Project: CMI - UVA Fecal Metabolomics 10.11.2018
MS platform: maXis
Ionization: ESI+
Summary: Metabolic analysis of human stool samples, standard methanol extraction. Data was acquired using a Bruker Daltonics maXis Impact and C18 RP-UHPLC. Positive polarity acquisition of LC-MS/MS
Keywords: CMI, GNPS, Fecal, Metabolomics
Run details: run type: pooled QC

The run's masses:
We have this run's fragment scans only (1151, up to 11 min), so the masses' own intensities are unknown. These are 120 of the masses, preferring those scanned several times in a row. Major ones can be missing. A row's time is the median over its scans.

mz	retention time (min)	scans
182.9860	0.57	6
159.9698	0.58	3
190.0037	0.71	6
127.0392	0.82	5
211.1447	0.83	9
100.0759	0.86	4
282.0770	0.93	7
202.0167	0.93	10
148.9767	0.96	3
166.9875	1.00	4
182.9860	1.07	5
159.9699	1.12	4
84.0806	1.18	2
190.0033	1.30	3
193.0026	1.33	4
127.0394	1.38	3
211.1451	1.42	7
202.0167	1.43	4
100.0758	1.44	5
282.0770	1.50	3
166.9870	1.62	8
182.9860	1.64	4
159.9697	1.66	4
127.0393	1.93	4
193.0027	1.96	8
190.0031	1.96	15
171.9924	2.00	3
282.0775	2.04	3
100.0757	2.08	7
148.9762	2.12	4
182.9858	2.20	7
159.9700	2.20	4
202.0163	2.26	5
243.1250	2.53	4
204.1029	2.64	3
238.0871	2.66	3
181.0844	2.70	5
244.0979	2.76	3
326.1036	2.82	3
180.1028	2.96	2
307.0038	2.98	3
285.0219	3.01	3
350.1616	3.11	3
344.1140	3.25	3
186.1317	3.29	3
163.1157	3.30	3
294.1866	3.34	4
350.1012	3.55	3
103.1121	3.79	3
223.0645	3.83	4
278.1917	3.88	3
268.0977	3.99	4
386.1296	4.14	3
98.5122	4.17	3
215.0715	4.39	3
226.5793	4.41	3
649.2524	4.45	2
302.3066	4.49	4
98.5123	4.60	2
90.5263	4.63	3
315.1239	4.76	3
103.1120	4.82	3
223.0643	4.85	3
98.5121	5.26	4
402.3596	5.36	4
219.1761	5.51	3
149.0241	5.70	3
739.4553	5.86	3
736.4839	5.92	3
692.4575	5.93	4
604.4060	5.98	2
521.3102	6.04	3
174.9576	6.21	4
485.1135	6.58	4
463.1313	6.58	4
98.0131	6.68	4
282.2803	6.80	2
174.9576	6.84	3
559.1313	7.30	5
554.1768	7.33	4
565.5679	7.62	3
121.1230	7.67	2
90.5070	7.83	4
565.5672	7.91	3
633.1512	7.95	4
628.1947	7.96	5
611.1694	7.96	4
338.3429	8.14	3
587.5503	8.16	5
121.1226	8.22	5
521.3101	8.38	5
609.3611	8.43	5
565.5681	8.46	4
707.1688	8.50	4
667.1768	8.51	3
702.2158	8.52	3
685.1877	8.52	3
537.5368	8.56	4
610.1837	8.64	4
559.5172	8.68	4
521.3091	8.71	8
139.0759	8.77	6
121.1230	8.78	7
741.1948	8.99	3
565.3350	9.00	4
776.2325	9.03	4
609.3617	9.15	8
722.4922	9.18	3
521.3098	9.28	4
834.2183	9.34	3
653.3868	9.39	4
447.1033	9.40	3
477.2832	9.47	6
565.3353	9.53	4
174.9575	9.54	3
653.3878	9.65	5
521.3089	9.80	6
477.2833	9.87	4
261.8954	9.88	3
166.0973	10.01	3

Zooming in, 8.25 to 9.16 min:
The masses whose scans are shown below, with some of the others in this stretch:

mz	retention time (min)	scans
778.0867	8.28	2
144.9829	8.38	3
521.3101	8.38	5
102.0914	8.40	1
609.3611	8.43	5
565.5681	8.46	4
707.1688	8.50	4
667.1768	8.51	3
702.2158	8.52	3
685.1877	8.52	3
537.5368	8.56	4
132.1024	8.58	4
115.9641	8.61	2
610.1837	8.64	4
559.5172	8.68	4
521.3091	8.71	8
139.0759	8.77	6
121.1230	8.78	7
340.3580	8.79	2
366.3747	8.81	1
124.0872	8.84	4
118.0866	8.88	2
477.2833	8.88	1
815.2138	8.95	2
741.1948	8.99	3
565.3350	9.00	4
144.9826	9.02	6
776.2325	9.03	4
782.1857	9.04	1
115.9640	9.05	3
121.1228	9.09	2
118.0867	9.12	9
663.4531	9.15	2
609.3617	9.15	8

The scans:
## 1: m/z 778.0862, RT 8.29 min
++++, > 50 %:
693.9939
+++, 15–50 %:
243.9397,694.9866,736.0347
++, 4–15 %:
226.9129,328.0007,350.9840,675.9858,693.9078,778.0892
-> Losses from the precursor: C3H6 to 736.0347.

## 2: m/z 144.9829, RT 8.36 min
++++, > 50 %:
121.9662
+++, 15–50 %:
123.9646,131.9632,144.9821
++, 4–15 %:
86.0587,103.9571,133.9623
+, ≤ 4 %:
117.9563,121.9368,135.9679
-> Likely inorganic or metal-containing ion. Estimated probability 0.80.

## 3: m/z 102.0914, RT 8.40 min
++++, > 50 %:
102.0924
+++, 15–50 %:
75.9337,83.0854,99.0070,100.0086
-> Best ion formula, uncertain: C5H12NO+.

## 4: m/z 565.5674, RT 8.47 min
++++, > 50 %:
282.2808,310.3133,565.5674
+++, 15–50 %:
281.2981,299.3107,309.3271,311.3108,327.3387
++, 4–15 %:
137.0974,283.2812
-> Likely N-[2-(hexadecanoylamino)ethyl]octadecanamide, CCCCCCCCCCCCCCCCCC(=O)NCCNC(=O)CCCCCCCCCCCCCCC or a close isomer (C36H72N2O2, [M+H]+). Estimated probability 0.72.
Annotated peaks:
- 137.0974: C9H13O+
- 282.2808: C18H36NO+
- 309.3271: C20H41N2+
- 310.3133: C20H40NO+
- 327.3387: C20H43N2O+
- 565.5674: precursor

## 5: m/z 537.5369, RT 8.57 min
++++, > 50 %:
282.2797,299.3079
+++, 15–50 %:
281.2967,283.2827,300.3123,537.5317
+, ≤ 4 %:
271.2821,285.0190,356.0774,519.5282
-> Tentatively N-[2-(hexadecanoylamino)ethyl]hexadecanamide, CCCCCCCCCCCCCCCC(=O)NCCNC(=O)CCCCCCCCCCCCCCC or a related isomer (C34H68N2O2, [M+H]+). Estimated probability 0.66. Likely class: Fatty Acyls.
Annotated peaks:
- 281.2967: C18H37N2+
- 282.2797: C18H36NO+
- 299.3079: C18H39N2O+
- 537.5317: precursor

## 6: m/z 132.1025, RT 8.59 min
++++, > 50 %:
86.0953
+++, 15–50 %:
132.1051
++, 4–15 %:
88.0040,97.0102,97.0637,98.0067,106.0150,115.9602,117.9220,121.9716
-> Composition C6H14NO2+; not identified further.

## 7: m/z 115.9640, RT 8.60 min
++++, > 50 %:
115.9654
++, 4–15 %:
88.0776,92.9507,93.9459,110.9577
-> Likely inorganic or metal-containing ion. This scan alone may not settle the call. Estimated probability 0.78.

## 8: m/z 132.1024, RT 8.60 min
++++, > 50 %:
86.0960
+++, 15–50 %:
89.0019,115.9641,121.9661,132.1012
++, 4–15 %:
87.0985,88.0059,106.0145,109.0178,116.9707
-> Tentatively Leucine, CC(C)CC(N)C(=O)O or a related isomer (C6H13NO2, [M+H]+). This scan alone may not settle the call. Estimated probability 0.55.
Annotated peaks:
- 86.0960: C5H12N+ loss of CH2O2
- 132.1012: precursor

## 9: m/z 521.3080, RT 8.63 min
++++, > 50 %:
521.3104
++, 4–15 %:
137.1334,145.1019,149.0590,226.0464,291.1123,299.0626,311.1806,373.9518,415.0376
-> No confident match or formula.

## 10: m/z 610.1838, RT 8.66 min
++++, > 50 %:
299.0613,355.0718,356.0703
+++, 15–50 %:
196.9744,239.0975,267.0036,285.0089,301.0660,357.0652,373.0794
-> Unknown.

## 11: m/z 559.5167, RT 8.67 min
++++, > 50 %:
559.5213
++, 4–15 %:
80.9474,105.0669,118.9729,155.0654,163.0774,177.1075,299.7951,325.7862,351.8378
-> Best ion formula, uncertain: C34H68N2NaO2+. This ion alone may not settle the call.

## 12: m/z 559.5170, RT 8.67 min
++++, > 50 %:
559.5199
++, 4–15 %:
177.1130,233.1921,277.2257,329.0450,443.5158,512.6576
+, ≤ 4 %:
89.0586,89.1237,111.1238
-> Best ion formula, uncertain: C34H68N2NaO2+. This ion alone may not settle the call.

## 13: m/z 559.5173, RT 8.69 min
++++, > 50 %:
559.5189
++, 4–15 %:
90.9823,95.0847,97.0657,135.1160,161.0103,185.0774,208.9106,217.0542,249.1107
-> Best ion formula, uncertain: C34H68N2NaO2+. This ion alone may not settle the call.

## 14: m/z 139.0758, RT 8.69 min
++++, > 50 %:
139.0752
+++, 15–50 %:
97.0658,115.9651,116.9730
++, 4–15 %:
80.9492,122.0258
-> Best ion formula, uncertain: C8H11O2+. This scan alone may not settle the call.

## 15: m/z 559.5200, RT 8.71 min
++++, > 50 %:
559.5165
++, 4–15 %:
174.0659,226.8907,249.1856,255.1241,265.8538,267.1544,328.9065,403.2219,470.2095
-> Best ion formula, uncertain: C34H68N2NaO2+. This ion alone may not settle the call.

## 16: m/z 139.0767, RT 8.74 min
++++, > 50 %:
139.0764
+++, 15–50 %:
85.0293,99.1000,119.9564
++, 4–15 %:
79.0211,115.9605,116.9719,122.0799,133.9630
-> Composition C8H11O2+; not identified further. This scan alone may not settle the call.

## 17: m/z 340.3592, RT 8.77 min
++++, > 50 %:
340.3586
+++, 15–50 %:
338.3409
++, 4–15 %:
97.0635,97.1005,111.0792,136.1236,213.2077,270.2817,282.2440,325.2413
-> Best ion formula, uncertain: C22H46NO+. This scan alone may not settle the call.

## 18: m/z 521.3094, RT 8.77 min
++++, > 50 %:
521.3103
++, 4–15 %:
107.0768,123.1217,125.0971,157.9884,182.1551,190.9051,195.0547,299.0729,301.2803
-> Unknown.

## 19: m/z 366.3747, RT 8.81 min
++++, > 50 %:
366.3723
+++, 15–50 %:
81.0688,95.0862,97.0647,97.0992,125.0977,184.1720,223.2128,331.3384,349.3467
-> Likely the lipid FA 24:1 amide (C24H47NO, [M+H]+).

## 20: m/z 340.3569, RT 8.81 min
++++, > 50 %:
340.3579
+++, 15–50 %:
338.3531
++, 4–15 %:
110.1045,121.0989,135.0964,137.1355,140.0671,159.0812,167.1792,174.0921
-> Best ion formula, uncertain: C22H46NO+. This scan alone may not settle the call.

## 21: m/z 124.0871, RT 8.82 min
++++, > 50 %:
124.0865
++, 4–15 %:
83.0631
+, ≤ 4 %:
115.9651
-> Composition C6H10N3+; not identified further. This scan alone may not settle the call.

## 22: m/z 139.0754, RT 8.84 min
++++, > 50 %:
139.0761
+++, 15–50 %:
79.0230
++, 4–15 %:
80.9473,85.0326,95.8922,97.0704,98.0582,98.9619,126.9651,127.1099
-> Best ion formula, uncertain: C8H11O2+.

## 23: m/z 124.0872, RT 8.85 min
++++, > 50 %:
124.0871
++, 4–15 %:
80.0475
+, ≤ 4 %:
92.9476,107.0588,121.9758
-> Likely formula C6H9N3 ([M+H]+, ion C6H10N3+).

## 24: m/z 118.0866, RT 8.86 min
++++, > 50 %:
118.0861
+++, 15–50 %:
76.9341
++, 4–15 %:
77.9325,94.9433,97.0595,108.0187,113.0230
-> Likely inorganic or metal-containing ion. Estimated probability 0.80.

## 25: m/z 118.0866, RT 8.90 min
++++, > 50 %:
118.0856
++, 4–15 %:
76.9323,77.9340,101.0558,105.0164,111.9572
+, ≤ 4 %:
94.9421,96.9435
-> Composition C5H12NO2+; not identified further.

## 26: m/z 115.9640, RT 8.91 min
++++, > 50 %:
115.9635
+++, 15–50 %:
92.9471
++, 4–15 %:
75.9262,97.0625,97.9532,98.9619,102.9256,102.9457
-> Likely inorganic or metal-containing ion. Estimated probability 0.80.

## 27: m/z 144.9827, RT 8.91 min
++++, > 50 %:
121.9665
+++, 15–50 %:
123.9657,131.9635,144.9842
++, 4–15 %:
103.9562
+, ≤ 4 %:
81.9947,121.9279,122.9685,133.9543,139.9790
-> Likely inorganic or metal-containing ion. This scan alone may not settle the call. Estimated probability 0.75.

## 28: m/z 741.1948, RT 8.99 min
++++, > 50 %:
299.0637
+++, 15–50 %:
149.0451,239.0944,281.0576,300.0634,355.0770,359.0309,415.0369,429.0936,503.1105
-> Likely siloxane background ion. Estimated probability 0.95.

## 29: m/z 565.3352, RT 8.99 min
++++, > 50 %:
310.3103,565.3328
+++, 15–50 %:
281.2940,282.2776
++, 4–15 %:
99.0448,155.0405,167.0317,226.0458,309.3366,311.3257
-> No confident match or formula.

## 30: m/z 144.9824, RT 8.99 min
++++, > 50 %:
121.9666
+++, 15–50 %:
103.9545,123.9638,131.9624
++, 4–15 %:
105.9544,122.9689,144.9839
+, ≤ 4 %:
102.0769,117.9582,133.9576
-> Likely inorganic or metal-containing ion. Estimated probability 0.80.

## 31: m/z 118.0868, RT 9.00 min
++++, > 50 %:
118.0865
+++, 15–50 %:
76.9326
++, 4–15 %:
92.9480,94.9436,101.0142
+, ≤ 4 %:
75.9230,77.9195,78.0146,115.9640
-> Best ion formula, uncertain: C5H12NO2+.

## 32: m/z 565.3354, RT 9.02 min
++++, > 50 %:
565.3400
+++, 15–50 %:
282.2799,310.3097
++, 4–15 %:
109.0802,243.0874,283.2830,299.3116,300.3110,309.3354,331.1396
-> Unassigned.

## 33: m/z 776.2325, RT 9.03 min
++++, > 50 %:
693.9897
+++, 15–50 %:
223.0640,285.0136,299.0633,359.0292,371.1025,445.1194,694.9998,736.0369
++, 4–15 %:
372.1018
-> Likely siloxane background ion. Estimated probability 0.95.

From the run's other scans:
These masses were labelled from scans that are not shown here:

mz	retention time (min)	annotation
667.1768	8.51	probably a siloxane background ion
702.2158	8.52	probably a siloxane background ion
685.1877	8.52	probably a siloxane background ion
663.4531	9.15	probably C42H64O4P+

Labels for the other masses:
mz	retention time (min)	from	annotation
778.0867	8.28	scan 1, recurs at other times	unlabelled (perhaps background, or a peak's tail)
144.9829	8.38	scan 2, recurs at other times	probably an inorganic or metal-containing ion (perhaps background, or a peak's tail)
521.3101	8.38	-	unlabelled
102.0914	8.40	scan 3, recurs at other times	tentatively C5H12NO+ (perhaps background, or a peak's tail)
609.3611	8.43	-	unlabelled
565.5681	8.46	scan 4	likely N-[2-(hexadecanoylamino)ethyl]octadecanamide or an isomer, C36H72N2O2 [M+H]+, usually a lab contaminant
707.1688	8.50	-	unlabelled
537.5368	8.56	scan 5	tentatively N-[2-(hexadecanoylamino)ethyl]hexadecanamide or an isomer, C34H68N2O2 [M+H]+, usually a lab contaminant
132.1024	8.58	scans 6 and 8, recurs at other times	tentatively Leucine or an isomer, C6H13NO2 [M+H]+ (perhaps background, or a peak's tail)
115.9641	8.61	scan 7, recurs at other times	probably an inorganic or metal-containing ion (perhaps background, or a peak's tail)
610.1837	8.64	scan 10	unlabelled
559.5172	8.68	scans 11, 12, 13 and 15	tentatively C34H68N2NaO2+
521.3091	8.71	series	probably a PEG-type polymer or detergent, in a series 44.026 Da apart in neutral mass
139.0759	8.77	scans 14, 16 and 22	tentatively C8H11O2+
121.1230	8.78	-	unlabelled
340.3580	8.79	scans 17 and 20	tentatively C22H46NO+
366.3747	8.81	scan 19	likely FA 24:1 amide, C24H47NO [M+H]+, usually a lab contaminant
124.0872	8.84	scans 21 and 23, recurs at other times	probably C6H9N3 [M+H]+ (perhaps background, or a peak's tail)
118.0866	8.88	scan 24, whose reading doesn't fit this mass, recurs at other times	unlabelled (perhaps background, or a peak's tail)
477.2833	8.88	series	probably a PEG-type polymer or detergent, in a series 44.026 Da apart in neutral mass
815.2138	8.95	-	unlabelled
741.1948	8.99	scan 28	probably a siloxane background ion
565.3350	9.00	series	probably a PEG-type polymer or detergent, in a series 44.026 Da apart in neutral mass
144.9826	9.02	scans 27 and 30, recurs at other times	probably an inorganic or metal-containing ion (perhaps background, or a peak's tail)
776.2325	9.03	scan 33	probably a siloxane background ion
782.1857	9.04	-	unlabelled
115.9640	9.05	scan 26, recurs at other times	probably an inorganic or metal-containing ion (perhaps background, or a peak's tail)
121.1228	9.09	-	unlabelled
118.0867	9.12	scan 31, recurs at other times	tentatively C5H12NO2+ (perhaps background, or a peak's tail)
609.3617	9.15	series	probably a PEG-type polymer or detergent, in a series 44.026 Da apart in neutral mass